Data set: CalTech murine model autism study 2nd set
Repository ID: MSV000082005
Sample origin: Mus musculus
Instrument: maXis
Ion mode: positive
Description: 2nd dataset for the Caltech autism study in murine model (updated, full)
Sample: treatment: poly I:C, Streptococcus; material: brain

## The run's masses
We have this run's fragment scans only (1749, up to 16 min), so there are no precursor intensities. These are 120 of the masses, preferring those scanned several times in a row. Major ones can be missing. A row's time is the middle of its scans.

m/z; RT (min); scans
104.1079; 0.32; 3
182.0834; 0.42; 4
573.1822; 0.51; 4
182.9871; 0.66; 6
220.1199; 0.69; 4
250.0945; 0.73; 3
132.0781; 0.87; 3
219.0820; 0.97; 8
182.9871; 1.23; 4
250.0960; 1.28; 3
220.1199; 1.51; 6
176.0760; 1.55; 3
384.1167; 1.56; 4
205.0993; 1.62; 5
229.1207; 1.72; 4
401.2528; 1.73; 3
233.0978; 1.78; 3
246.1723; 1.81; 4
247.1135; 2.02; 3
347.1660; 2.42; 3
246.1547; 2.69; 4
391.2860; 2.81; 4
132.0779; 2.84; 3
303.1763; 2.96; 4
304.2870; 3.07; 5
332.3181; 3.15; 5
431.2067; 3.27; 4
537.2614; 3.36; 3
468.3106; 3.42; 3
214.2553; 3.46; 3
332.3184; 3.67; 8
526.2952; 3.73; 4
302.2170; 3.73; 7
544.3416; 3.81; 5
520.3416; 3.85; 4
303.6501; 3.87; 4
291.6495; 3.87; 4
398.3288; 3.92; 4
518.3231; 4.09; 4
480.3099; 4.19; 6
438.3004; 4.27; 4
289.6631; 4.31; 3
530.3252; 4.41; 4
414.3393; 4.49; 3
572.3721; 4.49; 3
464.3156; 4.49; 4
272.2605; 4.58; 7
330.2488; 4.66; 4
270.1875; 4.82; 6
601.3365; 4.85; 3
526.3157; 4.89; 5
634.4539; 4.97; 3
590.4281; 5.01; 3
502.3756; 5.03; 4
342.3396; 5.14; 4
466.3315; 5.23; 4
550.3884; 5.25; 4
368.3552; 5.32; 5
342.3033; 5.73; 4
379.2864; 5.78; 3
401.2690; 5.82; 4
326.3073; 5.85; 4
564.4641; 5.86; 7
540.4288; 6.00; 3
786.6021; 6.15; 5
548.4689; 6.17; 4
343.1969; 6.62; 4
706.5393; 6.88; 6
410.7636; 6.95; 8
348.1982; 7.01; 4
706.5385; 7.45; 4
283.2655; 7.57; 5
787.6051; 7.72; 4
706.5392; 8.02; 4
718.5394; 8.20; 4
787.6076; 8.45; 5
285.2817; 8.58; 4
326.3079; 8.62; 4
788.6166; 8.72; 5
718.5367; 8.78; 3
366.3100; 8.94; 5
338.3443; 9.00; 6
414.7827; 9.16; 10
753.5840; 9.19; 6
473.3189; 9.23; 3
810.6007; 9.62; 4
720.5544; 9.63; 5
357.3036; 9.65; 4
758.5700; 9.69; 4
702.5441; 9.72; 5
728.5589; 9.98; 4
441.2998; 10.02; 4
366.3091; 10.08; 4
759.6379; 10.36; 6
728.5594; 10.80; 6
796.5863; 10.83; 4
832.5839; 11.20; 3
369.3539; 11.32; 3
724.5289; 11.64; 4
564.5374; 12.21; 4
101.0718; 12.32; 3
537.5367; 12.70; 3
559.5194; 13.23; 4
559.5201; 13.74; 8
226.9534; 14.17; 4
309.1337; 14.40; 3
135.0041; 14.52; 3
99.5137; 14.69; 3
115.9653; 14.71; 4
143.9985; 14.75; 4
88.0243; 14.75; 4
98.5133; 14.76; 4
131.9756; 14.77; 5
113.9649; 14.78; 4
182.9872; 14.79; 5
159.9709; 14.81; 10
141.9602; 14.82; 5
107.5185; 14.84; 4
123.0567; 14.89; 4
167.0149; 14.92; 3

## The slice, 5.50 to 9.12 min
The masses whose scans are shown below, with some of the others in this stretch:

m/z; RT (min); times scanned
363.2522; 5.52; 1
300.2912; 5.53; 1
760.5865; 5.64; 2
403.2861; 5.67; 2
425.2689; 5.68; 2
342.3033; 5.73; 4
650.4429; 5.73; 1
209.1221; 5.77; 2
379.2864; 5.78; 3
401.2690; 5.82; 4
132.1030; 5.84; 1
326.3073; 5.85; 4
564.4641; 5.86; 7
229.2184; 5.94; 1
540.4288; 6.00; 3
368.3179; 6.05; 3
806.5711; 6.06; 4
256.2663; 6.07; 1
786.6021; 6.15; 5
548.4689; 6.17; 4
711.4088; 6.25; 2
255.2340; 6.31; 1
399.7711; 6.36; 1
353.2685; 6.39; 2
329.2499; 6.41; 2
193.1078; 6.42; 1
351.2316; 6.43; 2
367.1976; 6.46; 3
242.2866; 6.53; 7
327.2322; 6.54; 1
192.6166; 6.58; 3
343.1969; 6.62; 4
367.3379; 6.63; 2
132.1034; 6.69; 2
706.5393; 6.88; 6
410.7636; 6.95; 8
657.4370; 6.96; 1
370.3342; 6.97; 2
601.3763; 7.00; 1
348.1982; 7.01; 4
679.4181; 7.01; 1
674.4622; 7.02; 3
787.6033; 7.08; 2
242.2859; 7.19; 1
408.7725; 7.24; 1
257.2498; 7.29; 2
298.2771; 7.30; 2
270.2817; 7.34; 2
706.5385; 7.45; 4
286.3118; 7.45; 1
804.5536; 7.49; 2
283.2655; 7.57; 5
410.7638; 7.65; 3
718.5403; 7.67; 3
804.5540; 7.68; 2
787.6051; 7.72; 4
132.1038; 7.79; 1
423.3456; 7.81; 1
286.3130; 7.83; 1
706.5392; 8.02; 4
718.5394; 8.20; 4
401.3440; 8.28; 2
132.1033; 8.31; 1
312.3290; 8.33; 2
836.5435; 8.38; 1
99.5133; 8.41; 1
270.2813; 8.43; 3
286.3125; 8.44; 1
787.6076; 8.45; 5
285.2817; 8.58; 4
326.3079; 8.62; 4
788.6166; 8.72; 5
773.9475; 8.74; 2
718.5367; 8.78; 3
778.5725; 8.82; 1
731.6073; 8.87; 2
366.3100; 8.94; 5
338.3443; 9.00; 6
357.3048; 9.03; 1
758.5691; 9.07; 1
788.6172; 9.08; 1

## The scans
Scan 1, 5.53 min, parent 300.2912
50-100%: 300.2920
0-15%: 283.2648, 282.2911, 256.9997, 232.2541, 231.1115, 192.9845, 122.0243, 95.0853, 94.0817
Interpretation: The ion is C18H38NO2+.

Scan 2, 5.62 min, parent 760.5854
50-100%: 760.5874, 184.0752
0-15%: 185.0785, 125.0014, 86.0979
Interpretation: Fragments are those of a phosphatidylcholine. Mass fits PC 34:1, C42H82NO8P, as [M+H]+.
Peak formulas, by exact mass: 760.5874: C42H83NO8P+ (precursor); 184.0752: C5H15NO4P+; 125.0014: C2H6O4P+

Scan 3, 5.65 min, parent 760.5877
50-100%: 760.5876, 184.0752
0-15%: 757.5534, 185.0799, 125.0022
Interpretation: Likely formula C42H82NO8P ([M+H]+, ion C42H83NO8P+). Estimated probability 0.96. Class: Glycerophospholipids.
Peak formulas, by exact mass: 760.5876: C42H83NO8P+ (precursor); 184.0752: C5H15NO4P+

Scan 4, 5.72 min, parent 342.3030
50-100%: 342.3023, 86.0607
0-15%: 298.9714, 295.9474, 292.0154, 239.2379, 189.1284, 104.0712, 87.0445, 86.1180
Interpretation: [M+H]+ of C20H39NO3; a weak lead is GABA-C16:0, CCCCCCCCCCCCCCCC(=O)NCCCC(=O)O or something close to it. Estimated probability 0.51.
Peak formulas, by exact mass: 342.3023: C20H40NO3+ (precursor); 104.0712: C4H10NO2+; 87.0445: C4H7O2+; 86.0607: C4H8NO+

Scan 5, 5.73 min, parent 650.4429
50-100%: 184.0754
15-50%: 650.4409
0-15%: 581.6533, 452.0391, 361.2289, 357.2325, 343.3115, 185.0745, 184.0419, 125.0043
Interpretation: Likely the lipid PC 25:1;O (C33H64NO9P, [M+H]+). Estimated probability 0.74.
Peak formulas, by exact mass: 650.4409: C33H65NO9P+ (precursor); 184.0754: C5H15NO4P+; 184.0419: C11H6NO2+

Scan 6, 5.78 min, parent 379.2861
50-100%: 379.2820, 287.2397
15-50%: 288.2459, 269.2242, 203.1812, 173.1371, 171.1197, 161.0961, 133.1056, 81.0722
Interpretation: Formula: undetermined. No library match.

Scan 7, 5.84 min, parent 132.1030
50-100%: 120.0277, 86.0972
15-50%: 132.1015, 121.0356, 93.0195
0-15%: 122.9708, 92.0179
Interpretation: Likely formula C6H13NO2 ([M+H]+, ion C6H14NO2+). A better scan would help confirm this. Estimated probability 0.86.
Peak formulas, by exact mass: 132.1015: C6H14NO2+ (precursor); 86.0972: C5H12N+ loss of CH2O2
Chance of each structure for C6H13NO2 [M+H]+: Isoleucine, CCC(C)C(N)C(=O)O 0.12; Leucine, CC(C)CC(N)C(=O)O 0.04; none of these 0.84

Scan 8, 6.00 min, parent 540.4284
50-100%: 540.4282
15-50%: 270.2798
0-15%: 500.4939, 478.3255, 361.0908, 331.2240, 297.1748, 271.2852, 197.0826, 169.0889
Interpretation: Ion formula probably C31H58NO6+. Estimated probability 0.59.
Peak formulas, by exact mass: 540.4282: C31H58NO6+ (precursor); 270.2798: C17H36NO+; 197.0826: C10H13O4+; 169.0889: C12H11N+•

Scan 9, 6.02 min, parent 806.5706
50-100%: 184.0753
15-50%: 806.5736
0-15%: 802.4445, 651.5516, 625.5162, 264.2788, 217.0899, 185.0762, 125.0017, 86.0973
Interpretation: Lipid: PC 38:6 (C46H80NO8P, [M+H]+).
Peak formulas, by exact mass: 806.5736: C46H81NO8P+ (precursor); 184.0753: C5H15NO4P+; 125.0017: C2H6O4P+

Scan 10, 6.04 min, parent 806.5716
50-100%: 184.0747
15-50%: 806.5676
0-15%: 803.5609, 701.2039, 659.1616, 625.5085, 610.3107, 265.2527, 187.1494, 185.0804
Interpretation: Lipid: PC 38:6 (C46H80NO8P, [M+H]+). Sum composition; the individual chains are not resolved.
Peak formulas, by exact mass: 806.5676: C46H81NO8P+ (precursor); 184.0747: C5H15NO4P+

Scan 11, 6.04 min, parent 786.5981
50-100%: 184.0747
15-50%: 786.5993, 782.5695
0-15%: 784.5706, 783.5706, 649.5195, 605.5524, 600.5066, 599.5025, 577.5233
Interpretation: Ion formula probably C44H85NO8P+. Estimated probability 0.76. Class: Glycerophospholipids. A better scan would help confirm this.
Peak formulas, by exact mass: 786.5993: C44H85NO8P+ (precursor); 605.5524: C39H73O4+ loss of C5H12NO4P; 184.0747: C5H15NO4P+

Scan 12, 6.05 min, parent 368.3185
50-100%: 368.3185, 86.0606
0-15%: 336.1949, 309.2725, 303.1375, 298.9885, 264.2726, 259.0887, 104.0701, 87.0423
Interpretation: Likely formula C22H41NO3 ([M+H]+, ion C22H42NO3+). Estimated probability 0.98.
Peak formulas, by exact mass: 368.3185: C22H42NO3+ (precursor); 264.2726: C18H34N+ loss of C4H8O3; 86.0606: C4H8NO+

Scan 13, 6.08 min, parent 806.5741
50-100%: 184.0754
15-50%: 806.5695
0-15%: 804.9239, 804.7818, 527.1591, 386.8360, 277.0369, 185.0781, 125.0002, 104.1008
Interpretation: phosphatidylcholine; PC 38:6; C46H80NO8P; [M+H]+. Sum composition; the individual chains are not resolved.
Peak formulas, by exact mass: 806.5695: C46H81NO8P+ (precursor); 184.0754: C5H15NO4P+; 125.0002: C2H6O4P+

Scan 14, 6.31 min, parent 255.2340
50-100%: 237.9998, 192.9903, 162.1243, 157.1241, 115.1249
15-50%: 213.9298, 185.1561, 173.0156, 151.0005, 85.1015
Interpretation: The ion is C16H31O2+. A better scan would help confirm this.

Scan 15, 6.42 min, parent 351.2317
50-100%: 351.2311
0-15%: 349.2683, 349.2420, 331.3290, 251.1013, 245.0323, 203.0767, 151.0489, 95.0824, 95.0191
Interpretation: The ion is C22H32NaO2+. Another ion of the same compound would help confirm this.

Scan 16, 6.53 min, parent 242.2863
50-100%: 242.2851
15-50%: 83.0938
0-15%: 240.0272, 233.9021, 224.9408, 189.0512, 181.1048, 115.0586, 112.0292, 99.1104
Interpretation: Ion formula probably C16H36N+. A better scan would help confirm this.

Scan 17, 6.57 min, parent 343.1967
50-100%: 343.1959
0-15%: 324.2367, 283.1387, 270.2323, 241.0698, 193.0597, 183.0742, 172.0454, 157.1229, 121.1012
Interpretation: Formula: undetermined. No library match.

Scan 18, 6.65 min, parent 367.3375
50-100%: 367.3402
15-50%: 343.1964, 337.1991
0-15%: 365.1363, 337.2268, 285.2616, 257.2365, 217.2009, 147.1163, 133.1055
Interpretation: Formula: undetermined. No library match.

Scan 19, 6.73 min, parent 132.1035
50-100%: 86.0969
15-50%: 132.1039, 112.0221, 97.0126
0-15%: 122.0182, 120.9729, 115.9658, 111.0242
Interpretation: Likely formula C6H13NO2 ([M+H]+, ion C6H14NO2+). A better scan would help confirm this. Estimated probability 0.76.
Peak formulas, by exact mass: 132.1039: C6H14NO2+ (precursor); 86.0969: C5H12N+ loss of CH2O2
Chance of each structure for C6H13NO2 [M+H]+: Leucine, CC(C)CC(N)C(=O)O 0.31; Isoleucine, CCC(C)C(N)C(=O)O 0.08; none of these 0.61

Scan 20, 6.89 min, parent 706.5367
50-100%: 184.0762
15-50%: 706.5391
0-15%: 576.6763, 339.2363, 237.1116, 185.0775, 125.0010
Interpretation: Likely the lipid PC 30:0 (C38H76NO8P, [M+H]+). Estimated probability 0.74.
Peak formulas, by exact mass: 706.5391: C38H77NO8P+ (precursor); 125.0010: C2H6O4P+

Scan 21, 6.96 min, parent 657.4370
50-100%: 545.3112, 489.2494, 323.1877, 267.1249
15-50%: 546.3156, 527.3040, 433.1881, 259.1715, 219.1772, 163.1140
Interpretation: [M+H]+ of C39H60O8; a weak lead is CC(C)(C)c1cc(CCC(=O)OCC(CO)(CO)COC(=O)CCc2cc(C(C)(C)C)c(O)c(C(C)(C)C)c2)cc(C(C)(C)C)c1O or something close to it. Estimated probability 0.52. Class: Benzene and substituted derivatives.
Peak formulas, by exact mass: 527.3040: C31H43O7+ loss of C8H18O; 489.2494: C27H37O8+ loss of C12H24; 433.1881: C23H29O8+; 323.1877: C18H27O5+; 267.1249: C14H19O5+; 259.1715: C17H23O2+; 219.1772: C15H23O+; 163.1140: C11H15O+
Chance of each structure for C39H60O8 [M+H]+: CC(C)(C)c1cc(CCC(=O)OCC(CO)(CO)COC(=O)CCc2cc(C(C)(C)C)c(O)c(C(C)(C)C)c2)cc(C(C)(C)C)c1O 0.36; CC(C)(C)c1cc(CCC(=O)OCC(C)(COC(=O)CCc2cc(C(C)(C)C)c(O)c(C(C)(C)C)c2)C(O)O)cc(C(C)(C)C)c1O 0.04; none of these 0.60

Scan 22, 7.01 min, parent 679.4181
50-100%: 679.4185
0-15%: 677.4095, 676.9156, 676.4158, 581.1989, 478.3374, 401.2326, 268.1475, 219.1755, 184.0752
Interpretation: Comes out with scan 21, and together they fit one molecule, C39H60O8, as [M+H]+ there and [M+Na]+ here. That would make the ion C39H60NaO8+.

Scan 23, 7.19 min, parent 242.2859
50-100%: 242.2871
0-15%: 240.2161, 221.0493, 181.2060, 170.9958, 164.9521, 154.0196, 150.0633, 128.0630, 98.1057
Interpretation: Ion formula probably C16H36N+.

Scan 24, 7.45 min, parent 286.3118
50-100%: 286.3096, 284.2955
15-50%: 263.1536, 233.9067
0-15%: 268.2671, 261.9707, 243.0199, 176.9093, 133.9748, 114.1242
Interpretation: Ion formula probably C18H40NO+.

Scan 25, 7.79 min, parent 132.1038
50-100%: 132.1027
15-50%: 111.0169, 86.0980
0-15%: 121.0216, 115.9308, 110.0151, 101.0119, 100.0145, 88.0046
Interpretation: Mass differences fit CH2O2 to 86.0980. Low-mass fragments fit 86.0980 C5H12N+. Formula: undetermined. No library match.

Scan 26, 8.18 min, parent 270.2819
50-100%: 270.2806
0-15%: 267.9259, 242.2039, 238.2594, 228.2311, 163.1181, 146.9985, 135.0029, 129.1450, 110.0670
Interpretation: Ion formula probably C17H36NO+. A better scan would help confirm this.

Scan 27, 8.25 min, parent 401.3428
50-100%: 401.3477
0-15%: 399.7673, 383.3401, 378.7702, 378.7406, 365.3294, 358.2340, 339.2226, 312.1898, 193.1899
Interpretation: Ion formula probably C27H45O2+.

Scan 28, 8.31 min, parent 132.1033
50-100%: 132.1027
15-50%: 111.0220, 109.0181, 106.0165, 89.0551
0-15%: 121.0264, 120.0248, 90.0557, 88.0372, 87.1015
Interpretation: Ion formula probably C6H14NO2+. A better scan would help confirm this.

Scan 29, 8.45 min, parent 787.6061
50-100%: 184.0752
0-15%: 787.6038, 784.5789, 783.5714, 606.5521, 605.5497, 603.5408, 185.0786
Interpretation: The ion is C44H85NO8P+. Estimated probability 0.96. Class: Glycerophospholipids. The selected precursor is its M+1 isotope peak.

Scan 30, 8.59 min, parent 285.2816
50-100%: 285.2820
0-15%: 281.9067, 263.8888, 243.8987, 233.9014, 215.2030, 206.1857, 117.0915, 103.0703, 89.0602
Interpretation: Ion formula probably C18H37O2+. A better scan would help confirm this.

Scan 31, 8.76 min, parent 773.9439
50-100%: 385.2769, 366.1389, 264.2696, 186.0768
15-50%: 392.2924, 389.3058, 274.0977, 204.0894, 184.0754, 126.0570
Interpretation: Low-mass fragments fit 126.0570 C6H8NO2+. Formula: undetermined. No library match.

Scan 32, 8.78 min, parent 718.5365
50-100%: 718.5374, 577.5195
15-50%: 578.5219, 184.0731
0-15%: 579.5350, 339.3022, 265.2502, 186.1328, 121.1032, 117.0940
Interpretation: Mass differences fit C2H8NO4P to 577.5195. Low-mass fragments fit 121.1032 C9H13+. Formula: undetermined. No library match.

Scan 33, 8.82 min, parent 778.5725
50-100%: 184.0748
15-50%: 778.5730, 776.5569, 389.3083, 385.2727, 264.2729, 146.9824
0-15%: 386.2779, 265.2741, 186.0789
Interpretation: Ion formula probably C45H79NO7P+. The selected precursor is its M+2 isotope peak. Estimated probability 0.52.

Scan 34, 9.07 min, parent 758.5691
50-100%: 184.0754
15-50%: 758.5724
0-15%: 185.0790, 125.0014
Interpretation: A weak lead: PC 34:2, C42H80NO8P, [M+H]+. Estimated probability 0.54.
Peak formulas, by exact mass: 758.5724: C42H81NO8P+ (precursor); 184.0754: C5H15NO4P+

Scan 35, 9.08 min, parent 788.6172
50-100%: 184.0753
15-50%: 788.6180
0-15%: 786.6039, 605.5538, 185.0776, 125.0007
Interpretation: phosphatidylcholine; PC 36:1; C44H86NO8P; [M+H]+.
Peak formulas, by exact mass: 788.6180: C44H87NO8P+ (precursor); 605.5538: C39H73O4+ loss of C5H14NO4P; 184.0753: C5H15NO4P+

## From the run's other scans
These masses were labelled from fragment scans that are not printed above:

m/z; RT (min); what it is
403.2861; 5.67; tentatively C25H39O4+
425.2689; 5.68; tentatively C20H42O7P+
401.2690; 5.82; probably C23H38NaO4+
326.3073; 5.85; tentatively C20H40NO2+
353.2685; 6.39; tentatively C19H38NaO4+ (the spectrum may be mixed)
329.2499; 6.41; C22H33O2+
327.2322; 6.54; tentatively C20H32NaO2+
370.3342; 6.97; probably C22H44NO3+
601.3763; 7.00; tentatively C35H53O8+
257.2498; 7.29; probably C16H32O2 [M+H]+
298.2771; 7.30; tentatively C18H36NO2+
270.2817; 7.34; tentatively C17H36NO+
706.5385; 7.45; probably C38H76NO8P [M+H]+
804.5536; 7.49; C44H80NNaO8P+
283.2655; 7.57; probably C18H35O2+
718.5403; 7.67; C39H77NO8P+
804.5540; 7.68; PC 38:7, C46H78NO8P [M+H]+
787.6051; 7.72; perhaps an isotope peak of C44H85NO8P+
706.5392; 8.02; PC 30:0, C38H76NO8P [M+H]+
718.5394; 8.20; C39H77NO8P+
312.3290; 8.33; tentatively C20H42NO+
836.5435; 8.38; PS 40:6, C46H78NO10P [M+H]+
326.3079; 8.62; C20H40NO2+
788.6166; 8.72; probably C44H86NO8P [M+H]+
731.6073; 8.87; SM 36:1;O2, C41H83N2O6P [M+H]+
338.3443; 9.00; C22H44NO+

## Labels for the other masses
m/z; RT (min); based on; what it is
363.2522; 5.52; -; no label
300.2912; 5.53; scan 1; probably C18H38NO2+
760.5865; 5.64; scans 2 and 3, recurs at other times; PC 34:1, C42H82NO8P [M+H]+ (perhaps background, or a peak's tail)
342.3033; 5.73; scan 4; tentatively GABA-C16:0 or an isomer, C20H39NO3 [M+H]+
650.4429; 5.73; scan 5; likely PC 25:1;O, C33H64NO9P [M+H]+
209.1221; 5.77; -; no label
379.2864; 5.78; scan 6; no label
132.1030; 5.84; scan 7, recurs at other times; probably C6H13NO2 [M+H]+ (perhaps background, or a peak's tail)
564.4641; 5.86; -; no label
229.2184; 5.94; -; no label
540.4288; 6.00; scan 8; tentatively C31H58NO6+
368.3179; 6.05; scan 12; probably C22H41NO3 [M+H]+
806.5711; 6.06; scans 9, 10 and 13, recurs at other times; PC 38:6, C46H80NO8P [M+H]+ (perhaps background, or a peak's tail)
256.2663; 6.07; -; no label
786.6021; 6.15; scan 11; tentatively C44H85NO8P+
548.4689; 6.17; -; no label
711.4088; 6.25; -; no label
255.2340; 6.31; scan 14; probably C16H31O2+
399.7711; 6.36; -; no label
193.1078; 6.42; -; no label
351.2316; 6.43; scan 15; probably C22H32NaO2+
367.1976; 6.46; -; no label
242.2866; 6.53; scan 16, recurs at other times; tentatively C16H36N+ (perhaps background, or a peak's tail)
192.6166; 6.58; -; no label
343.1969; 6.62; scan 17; no label
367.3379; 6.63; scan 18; no label
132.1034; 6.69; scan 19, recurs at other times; probably C6H13NO2 [M+H]+ (perhaps background, or a peak's tail)
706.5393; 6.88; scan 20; likely PC 30:0, C38H76NO8P [M+H]+
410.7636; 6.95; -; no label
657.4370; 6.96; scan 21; tentatively CC(C)(C)c1cc(CCC(=O)OCC(CO)(CO)COC(=O)CCc2cc(C(C)(C)C)c(O)c(C(C)(C)C)c2)cc(C(C)(C)C)c1O or an isomer, C39H60O8 [M+H]+, usually a lab contaminant
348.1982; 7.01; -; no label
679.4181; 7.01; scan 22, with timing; probably [M+Na]+ of the molecule that gives 657.4370 (C39H60O8), usually a lab contaminant
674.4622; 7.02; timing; probably [M+NH4]+ of the molecule that gives 657.4370 (C39H60O8), usually a lab contaminant
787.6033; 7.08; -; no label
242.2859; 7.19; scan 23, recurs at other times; tentatively C16H36N+ (perhaps background, or a peak's tail)
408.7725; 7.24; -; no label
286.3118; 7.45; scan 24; tentatively C18H40NO+
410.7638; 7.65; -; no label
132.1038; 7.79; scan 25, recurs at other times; no label (perhaps background, or a peak's tail)
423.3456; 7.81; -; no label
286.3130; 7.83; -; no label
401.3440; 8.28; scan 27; tentatively C27H45O2+
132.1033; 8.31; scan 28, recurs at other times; tentatively C6H14NO2+ (perhaps background, or a peak's tail)
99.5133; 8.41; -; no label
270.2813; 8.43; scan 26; tentatively C17H36NO+
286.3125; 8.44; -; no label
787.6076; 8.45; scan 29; perhaps an isotope peak of C44H85NO8P+
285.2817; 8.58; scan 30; tentatively C18H37O2+
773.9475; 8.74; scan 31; no label
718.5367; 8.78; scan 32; no label
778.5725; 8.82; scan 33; perhaps an isotope peak of C45H79NO7P+
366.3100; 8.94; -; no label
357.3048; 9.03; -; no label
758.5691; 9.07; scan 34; tentatively PC 34:2, C42H80NO8P [M+H]+
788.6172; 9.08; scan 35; PC 36:1, C44H86NO8P [M+H]+

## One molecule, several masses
- At 6.96 min, 3 masses probably come from one molecule, tentatively CC(C)(C)c1cc(CCC(=O)OCC(CO)(CO)COC(=O)CCc2cc(C(C)(C)C)c(O)c(C(C)(C)C)c2)cc(C(C)(C)C)c1O or an isomer (C39H60O8), usually a lab contaminant: 657.4370 [M+H]+, 679.4181 [M+Na]+ and 674.4622 [M+NH4]+.